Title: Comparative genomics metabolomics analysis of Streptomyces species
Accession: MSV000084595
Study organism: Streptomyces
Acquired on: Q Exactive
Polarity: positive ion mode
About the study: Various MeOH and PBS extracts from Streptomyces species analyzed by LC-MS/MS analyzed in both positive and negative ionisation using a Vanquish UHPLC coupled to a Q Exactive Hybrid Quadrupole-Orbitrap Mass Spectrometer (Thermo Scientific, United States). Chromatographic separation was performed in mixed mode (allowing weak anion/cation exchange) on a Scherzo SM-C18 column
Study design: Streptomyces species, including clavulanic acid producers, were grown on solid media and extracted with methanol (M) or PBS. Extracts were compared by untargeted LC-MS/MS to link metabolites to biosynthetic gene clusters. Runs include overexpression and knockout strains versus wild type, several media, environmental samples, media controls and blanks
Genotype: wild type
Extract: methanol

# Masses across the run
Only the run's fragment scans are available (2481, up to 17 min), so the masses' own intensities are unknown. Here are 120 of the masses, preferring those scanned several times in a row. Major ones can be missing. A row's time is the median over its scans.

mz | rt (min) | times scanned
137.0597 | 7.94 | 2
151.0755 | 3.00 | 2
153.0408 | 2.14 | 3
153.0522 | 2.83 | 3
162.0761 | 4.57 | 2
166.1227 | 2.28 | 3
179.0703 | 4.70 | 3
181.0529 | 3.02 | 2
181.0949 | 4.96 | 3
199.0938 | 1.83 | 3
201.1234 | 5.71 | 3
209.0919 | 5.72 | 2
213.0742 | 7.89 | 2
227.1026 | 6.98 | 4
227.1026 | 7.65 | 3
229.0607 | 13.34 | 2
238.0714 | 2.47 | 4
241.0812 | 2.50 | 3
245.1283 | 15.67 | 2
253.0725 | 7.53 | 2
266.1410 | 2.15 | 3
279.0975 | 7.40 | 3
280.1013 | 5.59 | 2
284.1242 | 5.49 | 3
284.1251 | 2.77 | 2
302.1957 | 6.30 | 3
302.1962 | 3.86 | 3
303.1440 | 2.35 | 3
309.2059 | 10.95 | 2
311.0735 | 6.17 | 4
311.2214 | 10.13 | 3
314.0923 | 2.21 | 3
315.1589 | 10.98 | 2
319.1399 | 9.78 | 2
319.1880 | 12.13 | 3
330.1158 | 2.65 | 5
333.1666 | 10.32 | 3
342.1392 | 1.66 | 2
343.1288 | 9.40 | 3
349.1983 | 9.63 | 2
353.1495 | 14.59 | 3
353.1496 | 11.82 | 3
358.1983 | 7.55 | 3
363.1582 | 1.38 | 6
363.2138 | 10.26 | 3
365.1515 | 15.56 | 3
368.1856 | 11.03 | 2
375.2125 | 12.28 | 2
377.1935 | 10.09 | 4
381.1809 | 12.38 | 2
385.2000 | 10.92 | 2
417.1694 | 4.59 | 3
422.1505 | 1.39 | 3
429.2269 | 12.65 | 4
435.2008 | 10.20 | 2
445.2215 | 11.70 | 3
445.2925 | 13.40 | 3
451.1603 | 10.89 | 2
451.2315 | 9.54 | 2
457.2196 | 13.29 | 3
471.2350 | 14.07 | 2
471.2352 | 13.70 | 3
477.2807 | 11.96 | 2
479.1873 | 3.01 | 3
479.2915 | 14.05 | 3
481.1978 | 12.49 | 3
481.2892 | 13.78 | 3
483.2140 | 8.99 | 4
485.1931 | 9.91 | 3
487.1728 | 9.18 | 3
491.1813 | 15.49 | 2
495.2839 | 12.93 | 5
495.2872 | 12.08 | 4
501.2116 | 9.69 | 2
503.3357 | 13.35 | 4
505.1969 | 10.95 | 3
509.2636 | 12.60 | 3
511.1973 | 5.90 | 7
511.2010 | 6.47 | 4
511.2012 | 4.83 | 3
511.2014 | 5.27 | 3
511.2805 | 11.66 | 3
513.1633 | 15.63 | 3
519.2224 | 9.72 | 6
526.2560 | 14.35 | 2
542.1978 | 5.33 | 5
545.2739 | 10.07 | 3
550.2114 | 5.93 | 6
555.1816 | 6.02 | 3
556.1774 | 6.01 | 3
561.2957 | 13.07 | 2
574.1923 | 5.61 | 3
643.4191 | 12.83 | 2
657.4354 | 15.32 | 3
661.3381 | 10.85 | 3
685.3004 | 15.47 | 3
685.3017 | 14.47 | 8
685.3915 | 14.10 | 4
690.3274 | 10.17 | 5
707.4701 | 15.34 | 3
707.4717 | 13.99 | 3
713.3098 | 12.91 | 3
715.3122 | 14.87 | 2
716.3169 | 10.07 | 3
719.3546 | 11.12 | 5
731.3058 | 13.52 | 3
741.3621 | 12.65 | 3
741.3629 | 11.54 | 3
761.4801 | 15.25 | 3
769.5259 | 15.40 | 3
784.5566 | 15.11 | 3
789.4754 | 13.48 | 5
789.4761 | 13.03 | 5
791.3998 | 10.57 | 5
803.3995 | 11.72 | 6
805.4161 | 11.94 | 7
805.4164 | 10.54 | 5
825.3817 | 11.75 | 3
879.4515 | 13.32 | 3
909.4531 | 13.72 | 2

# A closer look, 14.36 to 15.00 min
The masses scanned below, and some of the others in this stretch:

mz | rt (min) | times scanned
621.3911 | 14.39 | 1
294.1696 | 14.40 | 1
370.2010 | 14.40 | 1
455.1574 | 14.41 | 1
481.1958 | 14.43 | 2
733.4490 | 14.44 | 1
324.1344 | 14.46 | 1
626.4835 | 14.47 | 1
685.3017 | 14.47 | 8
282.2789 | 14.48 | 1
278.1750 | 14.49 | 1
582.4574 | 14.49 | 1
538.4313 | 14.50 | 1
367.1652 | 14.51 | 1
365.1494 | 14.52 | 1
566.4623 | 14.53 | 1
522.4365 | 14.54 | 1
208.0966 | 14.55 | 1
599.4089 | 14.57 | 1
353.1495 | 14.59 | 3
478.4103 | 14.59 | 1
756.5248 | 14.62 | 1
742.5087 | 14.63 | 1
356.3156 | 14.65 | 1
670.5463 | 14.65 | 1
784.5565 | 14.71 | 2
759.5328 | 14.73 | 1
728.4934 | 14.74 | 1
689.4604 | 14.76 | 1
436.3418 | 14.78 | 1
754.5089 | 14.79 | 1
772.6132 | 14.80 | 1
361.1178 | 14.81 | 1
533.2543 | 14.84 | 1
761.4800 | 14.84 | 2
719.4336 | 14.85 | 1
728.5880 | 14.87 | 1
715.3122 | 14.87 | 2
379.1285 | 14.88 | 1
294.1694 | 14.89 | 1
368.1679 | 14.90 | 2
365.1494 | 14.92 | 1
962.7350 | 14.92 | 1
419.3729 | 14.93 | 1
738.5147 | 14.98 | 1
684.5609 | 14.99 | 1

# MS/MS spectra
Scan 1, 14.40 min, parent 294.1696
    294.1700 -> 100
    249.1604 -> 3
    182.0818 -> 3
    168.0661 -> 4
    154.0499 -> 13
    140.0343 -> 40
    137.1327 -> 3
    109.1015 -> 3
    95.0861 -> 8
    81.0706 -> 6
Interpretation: Ion formula C16H24NO4+; adduct and structure open. (p = 1.00).
Annotated peaks: 294.1700 precursor; 182.0818 C9H12NO3+ (C7H12O lost); 168.0661 C8H10NO3+ (C8H14O lost); 154.0499 C7H8NO3+ (C9H16O lost); 140.0343 C6H6NO3+ (C10H18O lost); 137.1327 C10H17+ (C6H7NO4 lost); 109.1015 C8H13+ (C8H11NO4 lost); 95.0861 C7H11+ (C9H13NO4 lost); 81.0706 C6H9+

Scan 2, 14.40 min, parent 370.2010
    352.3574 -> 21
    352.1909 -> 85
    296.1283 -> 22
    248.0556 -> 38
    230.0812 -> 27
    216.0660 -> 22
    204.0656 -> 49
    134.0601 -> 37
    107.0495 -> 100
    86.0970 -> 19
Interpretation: Ion formula C22H28NO4+; adduct and structure open. (p = 1.00).
Annotated peaks: 352.1909 C22H26NO3+ (H2O lost); 296.1283 C18H18NO3+ (C4H10O lost); 230.0812 C13H12NO3+ (C9H16O lost); 216.0660 C12H10NO3+ (C10H18O lost); 204.0656 C11H10NO3+ (C11H18O lost); 134.0601 C8H8NO+; 107.0495 C7H7O+; 86.0970 C5H12N+

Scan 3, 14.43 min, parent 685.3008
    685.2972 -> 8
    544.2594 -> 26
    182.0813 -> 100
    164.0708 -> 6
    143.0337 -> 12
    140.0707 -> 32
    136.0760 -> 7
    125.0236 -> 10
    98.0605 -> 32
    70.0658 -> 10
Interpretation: By mass alone: 140.0707 C7H10NO2+, 136.0760 C8H10NO+, 125.0236 C6H5O3+, 98.0605 C5H8NO+. Ranked ion formulas (unconfirmed): C28H49N2O17+ 0.09.

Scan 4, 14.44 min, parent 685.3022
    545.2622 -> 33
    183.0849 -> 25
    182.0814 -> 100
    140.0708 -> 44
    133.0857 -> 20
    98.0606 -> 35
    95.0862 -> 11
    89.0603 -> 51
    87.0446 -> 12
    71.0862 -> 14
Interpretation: By mass alone: 140.0708 C7H10NO2+, 133.0857 C6H13O3+, 98.0606 C5H8NO+, 89.0603 C4H9O2+, 87.0446 C4H7O2+. Often a marker: 133.0857 (polyethylene glycol unit), 89.0603 (polyethylene glycol unit); isomers are possible.

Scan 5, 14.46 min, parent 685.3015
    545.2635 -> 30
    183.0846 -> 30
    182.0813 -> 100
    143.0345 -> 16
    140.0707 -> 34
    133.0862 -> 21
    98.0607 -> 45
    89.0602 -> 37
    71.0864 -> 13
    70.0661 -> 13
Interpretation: By mass alone: 143.0345 C6H7O4+, 140.0707 C7H10NO2+, 133.0862 C6H13O3+, 98.0607 C5H8NO+, 89.0602 C4H9O2+. Often a marker: 133.0862 (polyethylene glycol unit), 89.0602 (polyethylene glycol unit); isomers are possible.

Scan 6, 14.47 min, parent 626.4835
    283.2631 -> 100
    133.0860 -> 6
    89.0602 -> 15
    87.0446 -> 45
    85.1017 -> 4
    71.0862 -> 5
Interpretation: Ion C32H68NO10+, likely [M+NH4]+ of C32H64O10; structure open. (p = 0.98).
Chance of each structure for C32H64O10 [M+NH4]+: CCCCCCCCCCCCCCCC(=O)OCCOCCOCCOCCOCCOCCOCCOCCO, p=0.48; none of these, p=0.52
Annotated peaks: 283.2631 C18H35O2+; 133.0860 C6H13O3+; 89.0602 C4H9O2+; 87.0446 C4H7O2+; 71.0862 C5H11+

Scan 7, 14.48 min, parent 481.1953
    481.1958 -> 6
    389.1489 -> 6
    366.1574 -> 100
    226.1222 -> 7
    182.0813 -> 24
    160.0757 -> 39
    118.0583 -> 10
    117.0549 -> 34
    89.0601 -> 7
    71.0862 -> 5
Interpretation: Tentative composition C26H29N2O7+. (p = 0.70).
Annotated peaks: 481.1958 precursor; 366.1574 C21H22N2O4+•; 226.1222 C15H16NO+; 182.0813 C9H12NO3+; 160.0757 C10H10NO+; 117.0549 C5H9O3+; 71.0862 C5H11+

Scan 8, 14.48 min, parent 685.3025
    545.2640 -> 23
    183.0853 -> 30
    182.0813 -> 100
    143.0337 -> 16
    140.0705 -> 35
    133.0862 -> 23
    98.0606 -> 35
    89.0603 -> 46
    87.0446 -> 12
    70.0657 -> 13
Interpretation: By mass alone: 140.0705 C7H10NO2+, 133.0862 C6H13O3+, 98.0606 C5H8NO+, 89.0603 C4H9O2+, 87.0446 C4H7O2+. Often a marker: 133.0862 (polyethylene glycol unit), 89.0603 (polyethylene glycol unit); isomers are possible.

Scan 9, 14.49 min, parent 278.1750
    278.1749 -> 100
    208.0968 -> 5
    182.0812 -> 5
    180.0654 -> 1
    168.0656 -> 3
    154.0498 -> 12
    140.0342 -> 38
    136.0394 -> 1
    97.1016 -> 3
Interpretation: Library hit: 2-hydroxy-6,6a,8,10-tetramethyl-6,7,8,9,10,10a-hexahydroisochromeno[4,3-c]pyridin-1-one; C16H23NO3; [M+H]+; c12ccn(O)c(=O)c1C1C(C)CC(C)CC1(C)C(C)O2.
Annotated peaks: 278.1749 precursor; 208.0968 C11H14NO3+ (C5H10 lost); 182.0812 C9H12NO3+ (C7H12 lost); 180.0654 C9H10NO3+ (C7H14 lost); 168.0656 C8H10NO3+ (C8H14 lost); 154.0498 C7H8NO3+ (C9H16 lost); 140.0342 C6H6NO3+ (C10H18 lost); 136.0394 C7H6NO2+ (C9H18O lost)

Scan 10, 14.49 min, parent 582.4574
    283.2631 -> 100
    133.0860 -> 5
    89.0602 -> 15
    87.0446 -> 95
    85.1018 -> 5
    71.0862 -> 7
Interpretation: Ion formula C30H64NO9+; adduct and structure open. (p = 0.98).
Annotated peaks: 283.2631 C18H35O2+; 133.0860 C6H13O3+; 89.0602 C4H9O2+; 87.0446 C4H7O2+; 85.1018 C6H13+; 71.0862 C5H11+

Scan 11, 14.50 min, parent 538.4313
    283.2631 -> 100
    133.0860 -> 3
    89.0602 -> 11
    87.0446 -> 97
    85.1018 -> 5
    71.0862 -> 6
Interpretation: Tentative composition C28H60NO8+. The call may need more than this one scan. (p = 0.67).
Chance of each structure for C28H56O8 [M+NH4]+: CCCCCCCCCCCCCCCC(=O)OCCOCCOCCOCCOCCOCCO, p=0.39; none of these, p=0.61
Annotated peaks: 283.2631 C18H35O2+; 87.0446 C4H7O2+; 85.1018 C6H13+; 71.0862 C5H11+

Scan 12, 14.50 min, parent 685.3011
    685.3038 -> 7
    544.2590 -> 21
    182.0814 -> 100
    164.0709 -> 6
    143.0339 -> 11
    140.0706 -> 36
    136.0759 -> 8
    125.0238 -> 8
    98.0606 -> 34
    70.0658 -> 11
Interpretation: By mass alone: 143.0339 C6H7O4+, 140.0706 C7H10NO2+, 136.0759 C8H10NO+, 125.0238 C6H5O3+, 98.0606 C5H8NO+.

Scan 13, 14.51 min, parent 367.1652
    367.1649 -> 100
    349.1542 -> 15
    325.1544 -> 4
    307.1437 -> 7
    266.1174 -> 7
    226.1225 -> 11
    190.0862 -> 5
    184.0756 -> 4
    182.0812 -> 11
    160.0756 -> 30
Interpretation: Ion C21H23N2O4+, likely [M+H]+ of C21H22N2O4; structure open. (p = 0.94).
Chance of each structure for C21H22N2O4 [M+H]+: Speradine a, CC(=O)C1=C(O)C2C3C4C(=O)N(C)c5cccc(c54)CC3C(C)(C)N2C1=O, p=0.23; none of these, p=0.77
Annotated peaks: 367.1649 precursor; 349.1542 C21H21N2O3+ (H2O lost); 325.1544 C19H21N2O3+ (C2H2O lost); 307.1437 C19H19N2O2+ (C2H4O2 lost); 266.1174 C17H16NO2+ (C4H7NO2 lost); 226.1225 C15H16NO+ (C6H7NO3 lost); 190.0862 C11H12NO2+ (C10H11NO2 lost); 184.0756 C12H10NO+ (C9H13NO3 lost); 182.0812 C9H12NO3+ (C12H11NO lost); 160.0756 C10H10NO+

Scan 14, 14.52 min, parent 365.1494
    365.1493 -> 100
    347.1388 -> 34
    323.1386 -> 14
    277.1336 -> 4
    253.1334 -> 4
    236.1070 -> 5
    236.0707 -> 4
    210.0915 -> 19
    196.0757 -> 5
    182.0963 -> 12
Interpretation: Ion C21H21N2O4+, likely [M+H]+ of C21H20N2O4; structure open. (p = 0.88).
Annotated peaks: 365.1493 precursor; 347.1388 C21H19N2O3+ (H2O lost); 323.1386 C19H19N2O3+ (C2H2O lost); 277.1336 C18H17N2O+ (C3H4O3 lost); 253.1334 C16H17N2O+ (C5H4O3 lost); 236.1070 C16H14NO+ (C5H7NO3 lost); 236.0707 C15H10NO2+ (C6H11NO2 lost); 210.0915 C14H12NO+ (C7H9NO3 lost); 196.0757 C13H10NO+ (C8H11NO3 lost); 182.0963 C13H12N+ (C8H9NO4 lost)

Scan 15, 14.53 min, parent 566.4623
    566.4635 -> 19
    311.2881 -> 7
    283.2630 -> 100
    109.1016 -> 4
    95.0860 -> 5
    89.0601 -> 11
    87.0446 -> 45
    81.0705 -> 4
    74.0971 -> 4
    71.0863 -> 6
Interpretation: Tentative composition C30H64NO8+. (p = 0.66).
Annotated peaks: 566.4635 precursor; 283.2630 C18H35O2+; 109.1016 C8H13+; 95.0860 C7H11+; 87.0446 C4H7O2+; 74.0971 C4H12N+; 71.0863 C5H11+

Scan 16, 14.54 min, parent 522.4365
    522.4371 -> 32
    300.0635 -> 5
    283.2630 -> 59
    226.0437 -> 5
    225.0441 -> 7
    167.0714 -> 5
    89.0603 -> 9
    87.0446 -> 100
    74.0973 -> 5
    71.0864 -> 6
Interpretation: Tentative composition C28H60NO7+. The call may need more than this one scan. (p = 0.55).
Annotated peaks: 522.4371 precursor; 283.2630 C18H35O2+; 167.0714 C9H11O3+; 87.0446 C4H7O2+; 71.0864 C5H11+

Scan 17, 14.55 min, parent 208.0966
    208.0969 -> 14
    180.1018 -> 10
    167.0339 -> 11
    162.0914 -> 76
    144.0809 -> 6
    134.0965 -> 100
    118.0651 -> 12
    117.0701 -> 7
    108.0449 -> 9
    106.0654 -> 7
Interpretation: Ion formula C11H14NO3+; adduct and structure open. (p = 0.99).
Chance of each structure for C11H13NO3 [M+H]+: CC(C)C1C(=O)OCc2ccc(C=O)n21, p=0.12; none of these, p=0.88
Annotated peaks: 208.0969 precursor; 180.1018 C10H14NO2+ (CO lost); 162.0914 C10H12NO+ (CH2O2 lost); 144.0809 C10H10N+ (CH2O2 + H2O lost); 134.0965 C9H12N+ (C2H2O3 lost); 118.0651 C8H8N+ (C3H6O3 lost); 117.0701 C9H9+ (C2H5NO3 lost); 108.0449 C6H6NO+ (C5H8O2 lost); 106.0654 C7H8N+ (C4H6O3 lost)

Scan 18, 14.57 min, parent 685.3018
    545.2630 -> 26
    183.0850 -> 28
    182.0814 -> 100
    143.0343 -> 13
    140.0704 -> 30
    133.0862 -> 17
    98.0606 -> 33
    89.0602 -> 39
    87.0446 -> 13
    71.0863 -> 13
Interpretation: By mass alone: 143.0343 C6H7O4+, 140.0704 C7H10NO2+, 133.0862 C6H13O3+, 98.0606 C5H8NO+, 89.0602 C4H9O2+, 87.0446 C4H7O2+. Often a marker: 133.0862 (polyethylene glycol unit), 89.0602 (polyethylene glycol unit); isomers are possible.

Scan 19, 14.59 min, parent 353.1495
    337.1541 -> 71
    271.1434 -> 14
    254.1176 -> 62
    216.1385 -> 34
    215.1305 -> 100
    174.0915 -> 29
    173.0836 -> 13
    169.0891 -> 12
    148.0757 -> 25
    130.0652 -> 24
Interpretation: Likely calcium adduct ion: CaC14H25N4O4+. (p = 0.61)

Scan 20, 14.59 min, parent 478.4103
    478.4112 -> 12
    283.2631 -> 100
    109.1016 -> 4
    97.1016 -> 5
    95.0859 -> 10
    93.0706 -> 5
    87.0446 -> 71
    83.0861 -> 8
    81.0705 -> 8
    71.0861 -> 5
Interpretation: By mass alone: 95.0859 C7H11+, 87.0446 C4H7O2+, 83.0861 C6H11+, 71.0861 C5H11+. Ranked ion formulas (unconfirmed): C26H56NO6+ 0.47.

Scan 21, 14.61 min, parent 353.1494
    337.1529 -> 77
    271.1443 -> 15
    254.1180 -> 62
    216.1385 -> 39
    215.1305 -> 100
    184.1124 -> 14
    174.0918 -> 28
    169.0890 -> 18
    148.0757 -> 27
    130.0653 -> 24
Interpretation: Likely calcium adduct ion: CaC14H25N4O4+. (p = 0.61)

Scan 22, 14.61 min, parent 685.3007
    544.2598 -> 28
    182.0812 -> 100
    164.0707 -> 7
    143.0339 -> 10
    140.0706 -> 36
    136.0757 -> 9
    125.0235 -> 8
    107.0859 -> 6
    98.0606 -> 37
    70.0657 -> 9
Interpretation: By mass alone: 143.0339 C6H7O4+, 140.0706 C7H10NO2+, 136.0757 C8H10NO+, 125.0235 C6H5O3+, 107.0859 C8H11+, 98.0606 C5H8NO+. Ranked ion formulas (unconfirmed): C28H49N2O17+ 0.11.

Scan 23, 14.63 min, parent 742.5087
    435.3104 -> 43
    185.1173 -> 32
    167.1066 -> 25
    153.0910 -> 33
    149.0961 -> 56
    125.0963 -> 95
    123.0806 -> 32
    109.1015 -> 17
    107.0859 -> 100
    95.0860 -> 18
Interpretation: [M+NH4]+ of C40H68O11: Nigericin, COC1CC(CC2CCC(C)C(C(C)C(=O)O)O2)OC2(OC(C)(C3CCC(C)(C4OC(C5OC(O)(CO)C(C)CC5C)CC4C)O3)CC2C)C1C, or an isomer much like it. (p = 0.93).
Chance of each structure for C40H68O11 [M+NH4]+: Nigericin, COC1CC(CC2CCC(C)C(C(C)C(=O)O)O2)OC2(OC(C)(C3CCC(C)(C4OC(C5OC(O)(CO)C(C)CC5C)CC4C)O3)CC2C)C1C, p=0.20; Abierixin, COC1CC(CC(O)CCC(C)C=C(C)C(=O)O)OC2(OC(C)(C3CCC(C)(C4OC(C5OC(O)(CO)C(C)CC5C)CC4C)O3)CC2C)C1C, p=0.06; COC(=O)C(C)C1OC(CC2CC(O)C(C)C3(O2)OC(C)(C2CCC(C)(C4OC(C5OC(O)(CO)C(C)CC5C)CC4C)O2)CC3C)CCC1C (in silico), p=0.04; none of these, p=0.70
Annotated peaks: 435.3104 C26H43O5+; 185.1173 C10H17O3+; 167.1066 C10H15O2+; 153.0910 C9H13O2+; 149.0961 C10H13O+; 125.0963 C8H13O+; 123.0806 C8H11O+; 109.1015 C8H13+; 107.0859 C8H11+; 95.0860 C7H11+

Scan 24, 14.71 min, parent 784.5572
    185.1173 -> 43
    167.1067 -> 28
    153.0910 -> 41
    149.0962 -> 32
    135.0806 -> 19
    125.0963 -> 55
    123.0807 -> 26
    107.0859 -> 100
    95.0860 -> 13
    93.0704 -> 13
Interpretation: Ion C43H78NO11+, likely [M+NH4]+ of C43H74O11; structure open. (p = 0.94).
Annotated peaks: 185.1173 C10H17O3+; 167.1067 C10H15O2+; 153.0910 C9H13O2+; 149.0962 C10H13O+; 135.0806 C9H11O+; 125.0963 C8H13O+; 123.0807 C8H11O+; 107.0859 C8H11+; 95.0860 C7H11+; 93.0704 C7H9+

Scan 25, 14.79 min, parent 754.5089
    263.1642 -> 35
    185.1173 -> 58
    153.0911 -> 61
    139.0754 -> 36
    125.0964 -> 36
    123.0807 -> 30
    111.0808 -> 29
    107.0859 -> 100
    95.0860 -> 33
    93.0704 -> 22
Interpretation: Ion C41H72NO11+, likely [M+NH4]+ of C41H68O11; structure open. (p = 0.97).
Annotated peaks: 263.1642 C16H23O3+; 185.1173 C10H17O3+; 153.0911 C9H13O2+; 139.0754 C8H11O2+; 125.0964 C8H13O+; 123.0807 C8H11O+; 111.0808 C7H11O+; 107.0859 C8H11+; 95.0860 C7H11+; 93.0704 C7H9+

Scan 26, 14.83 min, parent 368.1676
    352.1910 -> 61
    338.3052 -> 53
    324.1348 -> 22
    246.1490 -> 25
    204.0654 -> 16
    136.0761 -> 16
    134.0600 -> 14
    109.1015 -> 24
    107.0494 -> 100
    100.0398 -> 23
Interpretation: By mass alone: 136.0761 C8H10NO+, 134.0600 C8H8NO+, 109.1015 C8H13+, 107.0494 C7H7O+, 100.0398 C4H6NO2+. Often a marker: 136.0761 (tyrosine immonium); isomers are possible.

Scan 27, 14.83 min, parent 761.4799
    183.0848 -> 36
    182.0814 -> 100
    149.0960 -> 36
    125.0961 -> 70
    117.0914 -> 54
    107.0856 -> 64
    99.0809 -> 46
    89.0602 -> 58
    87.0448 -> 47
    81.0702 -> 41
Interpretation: Tentative composition C38H69N2O13+. (p = 0.58).
Annotated peaks: 182.0814 C9H12NO3+; 149.0960 C10H13O+; 125.0961 C8H13O+; 117.0914 C6H13O2+; 107.0856 C8H11+; 99.0809 C6H11O+; 89.0602 C4H9O2+; 87.0448 C4H7O2+; 81.0702 C6H9+

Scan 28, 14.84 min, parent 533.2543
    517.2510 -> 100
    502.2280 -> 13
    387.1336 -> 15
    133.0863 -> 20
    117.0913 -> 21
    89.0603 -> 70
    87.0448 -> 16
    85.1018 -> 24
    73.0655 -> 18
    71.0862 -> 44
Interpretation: Ion C33H33N4O3+, likely [M+H]+ of C33H32N4O3; structure open. (p = 0.74). Likely class: Tetrapyrroles and derivatives. This scan alone may not settle the call.
Annotated peaks: 117.0913 C6H13O2+; 87.0448 C4H7O2+; 85.1018 C6H13+; 73.0655 C4H9O+; 71.0862 C5H11+

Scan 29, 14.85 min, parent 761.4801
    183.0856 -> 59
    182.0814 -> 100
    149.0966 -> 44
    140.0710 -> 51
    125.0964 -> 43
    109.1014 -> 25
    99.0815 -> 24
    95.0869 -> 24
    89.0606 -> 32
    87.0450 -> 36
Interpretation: Tentative composition C38H69N2O13+. (p = 0.53).
Chance of each structure for C38H65NO13 [M+NH4]+: CCNC(=O)OCC1(O)OC(C2CC(C)C(C3(CO)CCC(C4(C)CCC5(CC(O)C(C)C(C(C)C(OC)C(C)C(=O)O)O5)O4)O3)O2)C(C)CC1C, p=0.35; none of these, p=0.65
Annotated peaks: 182.0814 C9H12NO3+; 149.0966 C10H13O+; 140.0710 C7H10NO2+; 125.0964 C8H13O+; 109.1014 C8H13+; 99.0815 C6H11O+; 89.0606 C4H9O2+; 87.0450 C4H7O2+

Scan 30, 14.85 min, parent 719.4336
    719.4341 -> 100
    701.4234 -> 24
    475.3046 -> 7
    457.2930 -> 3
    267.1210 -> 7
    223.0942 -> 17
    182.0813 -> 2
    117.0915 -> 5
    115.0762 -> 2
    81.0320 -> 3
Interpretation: Ion C38H64NaO11+, likely [M+Na]+ of C38H64O11; structure open. (p = 0.92).
Annotated peaks: 719.4341 precursor; 701.4234 C38H62NaO10+ (H2O lost); 475.3046 C26H44NaO6+; 457.2930 C26H42NaO5+; 267.1210 C12H20NaO5+; 223.0942 C10H16NaO4+; 117.0915 C6H13O2+; 115.0762 C6H11O2+; 81.0320 C3H6NaO+

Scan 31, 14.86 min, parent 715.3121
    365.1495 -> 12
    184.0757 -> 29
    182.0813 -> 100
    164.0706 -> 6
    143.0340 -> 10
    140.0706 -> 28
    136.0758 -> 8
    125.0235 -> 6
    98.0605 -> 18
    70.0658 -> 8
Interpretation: By mass alone: 143.0340 C6H7O4+, 140.0706 C7H10NO2+, 136.0758 C8H10NO+, 125.0235 C6H5O3+, 98.0605 C5H8NO+. Ranked ion formulas (unconfirmed): C29H51N2O18+ 0.14.

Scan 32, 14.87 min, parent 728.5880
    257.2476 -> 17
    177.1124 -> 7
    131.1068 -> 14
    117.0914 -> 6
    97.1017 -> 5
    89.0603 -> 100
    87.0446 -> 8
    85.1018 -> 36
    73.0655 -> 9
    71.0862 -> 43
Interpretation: [M+NH4]+ of C38H78O11; a weak lead is CCCCCCCCCCCCOCC(C)OCC(C)OCC(C)OCC(C)OCC(C)OCC(C)OCCOCCOCCOCCO or something close to it. (p = 0.51).
Annotated peaks: 257.2476 C16H33O2+; 131.1068 C7H15O2+; 117.0914 C6H13O2+; 97.1017 C7H13+; 87.0446 C4H7O2+; 85.1018 C6H13+; 73.0655 C4H9O+; 71.0862 C5H11+

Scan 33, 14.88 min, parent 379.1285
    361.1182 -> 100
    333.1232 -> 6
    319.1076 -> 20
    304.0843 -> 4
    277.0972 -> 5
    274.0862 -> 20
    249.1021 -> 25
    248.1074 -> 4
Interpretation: Ion C21H19N2O5+, likely [M+H]+ of C21H18N2O5; structure open. (p = 0.89).
Annotated peaks: 361.1182 C21H17N2O4+ (H2O lost); 333.1232 C20H17N2O3+ (CH2O2 lost); 319.1076 C19H15N2O3+ (C2H4O2 lost); 277.0972 C17H13N2O2+ (C4H6O3 lost); 274.0862 C18H12NO2+ (C3H7NO3 lost); 249.1021 C16H13N2O+ (C5H6O4 lost); 248.1074 C17H14NO+ (C4H5NO4 lost)

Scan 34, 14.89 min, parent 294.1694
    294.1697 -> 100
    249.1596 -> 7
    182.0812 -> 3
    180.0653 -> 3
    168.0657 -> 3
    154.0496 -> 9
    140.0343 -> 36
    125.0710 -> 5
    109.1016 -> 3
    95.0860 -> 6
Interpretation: Ion formula C16H24NO4+; adduct and structure open. (p = 1.00).
Annotated peaks: 294.1697 precursor; 182.0812 C9H12NO3+ (C7H12O lost); 180.0653 C9H10NO3+ (C7H14O lost); 168.0657 C8H10NO3+ (C8H14O lost); 154.0496 C7H8NO3+ (C9H16O lost); 140.0343 C6H6NO3+ (C10H18O lost); 109.1016 C8H13+ (C8H11NO4 lost); 95.0860 C7H11+ (C9H13NO4 lost)

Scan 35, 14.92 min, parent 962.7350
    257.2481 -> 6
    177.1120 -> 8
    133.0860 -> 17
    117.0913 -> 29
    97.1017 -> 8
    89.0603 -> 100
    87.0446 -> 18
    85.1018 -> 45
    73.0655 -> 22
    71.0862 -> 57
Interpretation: Tentative composition C49H104NO16+. (p = 0.72).
Annotated peaks: 257.2481 C16H33O2+; 177.1120 C8H17O4+; 133.0860 C6H13O3+; 117.0913 C6H13O2+; 97.1017 C7H13+; 89.0603 C4H9O2+; 87.0446 C4H7O2+; 85.1018 C6H13+; 73.0655 C4H9O+; 71.0862 C5H11+

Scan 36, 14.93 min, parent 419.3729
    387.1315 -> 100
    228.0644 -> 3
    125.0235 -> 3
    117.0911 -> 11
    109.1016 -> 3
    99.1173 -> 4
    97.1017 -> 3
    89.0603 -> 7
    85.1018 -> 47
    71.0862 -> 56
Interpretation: Ion formula C24H51O5+; adduct and structure open. (p = 0.98). Likely class: Organooxygen compounds.
Annotated peaks: 117.0911 C6H13O2+; 99.1173 C7H15+; 85.1018 C6H13+; 71.0862 C5H11+

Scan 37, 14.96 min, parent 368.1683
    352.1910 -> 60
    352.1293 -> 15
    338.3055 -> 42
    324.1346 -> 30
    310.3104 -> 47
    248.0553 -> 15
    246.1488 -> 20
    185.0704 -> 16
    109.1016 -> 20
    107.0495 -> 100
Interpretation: Tentative composition C21H23N2O4+. The selected precursor is its M+1 isotope peak.

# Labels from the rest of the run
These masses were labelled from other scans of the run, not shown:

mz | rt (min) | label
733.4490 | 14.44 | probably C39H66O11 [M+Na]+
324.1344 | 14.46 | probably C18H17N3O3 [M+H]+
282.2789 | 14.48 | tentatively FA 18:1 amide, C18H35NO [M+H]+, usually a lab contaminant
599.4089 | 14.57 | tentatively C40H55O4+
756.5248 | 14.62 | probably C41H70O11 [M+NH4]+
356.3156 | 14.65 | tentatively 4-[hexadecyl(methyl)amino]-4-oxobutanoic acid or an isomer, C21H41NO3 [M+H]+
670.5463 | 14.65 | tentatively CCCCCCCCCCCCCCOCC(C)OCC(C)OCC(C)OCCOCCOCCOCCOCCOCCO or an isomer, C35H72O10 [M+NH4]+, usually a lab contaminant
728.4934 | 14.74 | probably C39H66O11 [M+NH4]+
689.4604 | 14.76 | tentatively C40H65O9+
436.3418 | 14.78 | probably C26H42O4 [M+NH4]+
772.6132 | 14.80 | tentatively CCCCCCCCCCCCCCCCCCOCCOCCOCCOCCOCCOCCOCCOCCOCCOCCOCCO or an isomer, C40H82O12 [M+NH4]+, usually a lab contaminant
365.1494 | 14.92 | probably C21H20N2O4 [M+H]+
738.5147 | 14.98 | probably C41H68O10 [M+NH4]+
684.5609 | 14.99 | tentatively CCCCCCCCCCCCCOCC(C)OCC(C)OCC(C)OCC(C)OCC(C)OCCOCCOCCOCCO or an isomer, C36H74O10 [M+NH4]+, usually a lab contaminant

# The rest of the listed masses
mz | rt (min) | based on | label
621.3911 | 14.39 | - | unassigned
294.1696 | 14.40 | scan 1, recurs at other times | C16H24NO4+ (perhaps background, or a peak's tail)
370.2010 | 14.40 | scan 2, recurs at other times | C22H28NO4+ (perhaps background, or a peak's tail)
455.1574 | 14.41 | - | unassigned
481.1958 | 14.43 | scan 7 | tentatively C26H29N2O7+
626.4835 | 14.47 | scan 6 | probably C32H64O10 [M+NH4]+
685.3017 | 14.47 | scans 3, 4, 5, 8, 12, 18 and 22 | unassigned
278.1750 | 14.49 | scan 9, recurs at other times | putatively 2-hydroxy-6,6a,8,10-tetramethyl-6,7,8,9,10,10a-hexahydroisochromeno[4,3-c]pyridin-1-one, C16H23NO3 [M+H]+ (perhaps background, or a peak's tail)
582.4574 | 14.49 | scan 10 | C30H64NO9+
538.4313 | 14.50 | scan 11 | tentatively C28H60NO8+
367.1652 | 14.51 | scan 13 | probably C21H22N2O4 [M+H]+
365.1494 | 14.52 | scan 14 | probably C21H20N2O4 [M+H]+
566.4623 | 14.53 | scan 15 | tentatively C30H64NO8+
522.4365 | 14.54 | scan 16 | tentatively C28H60NO7+
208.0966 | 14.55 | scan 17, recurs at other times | C11H14NO3+ (perhaps background, or a peak's tail)
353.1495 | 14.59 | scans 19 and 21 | probably a calcium adduct ion
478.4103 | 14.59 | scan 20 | unassigned
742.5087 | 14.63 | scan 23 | Nigericin or an isomer, C40H68O11 [M+NH4]+
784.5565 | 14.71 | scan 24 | probably C43H74O11 [M+NH4]+
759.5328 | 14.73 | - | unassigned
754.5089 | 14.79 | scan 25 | probably C41H68O11 [M+NH4]+
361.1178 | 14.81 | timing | probably [M+H-H2O]+ of the molecule that gives 379.1285 (C21H18N2O5)
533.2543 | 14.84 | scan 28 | probably C33H32N4O3 [M+H]+
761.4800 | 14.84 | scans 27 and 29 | tentatively C38H69N2O13+
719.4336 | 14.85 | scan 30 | probably C38H64O11 [M+Na]+
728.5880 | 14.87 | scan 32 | tentatively CCCCCCCCCCCCOCC(C)OCC(C)OCC(C)OCC(C)OCC(C)OCC(C)OCCOCCOCCOCCO or an isomer, C38H78O11 [M+NH4]+, usually a lab contaminant
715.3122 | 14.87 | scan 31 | unassigned
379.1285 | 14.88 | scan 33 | probably C21H18N2O5 [M+H]+
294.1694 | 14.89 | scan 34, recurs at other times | C16H24NO4+ (perhaps background, or a peak's tail)
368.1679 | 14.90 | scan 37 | perhaps an isotope peak of C21H23N2O4+
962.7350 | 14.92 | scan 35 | tentatively C49H104NO16+
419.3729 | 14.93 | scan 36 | C24H51O5+

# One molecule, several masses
- At 14.88 min, 2 masses probably come from one molecule, C21H18N2O5: 379.1285 [M+H]+ and 361.1178 [M+H-H2O]+.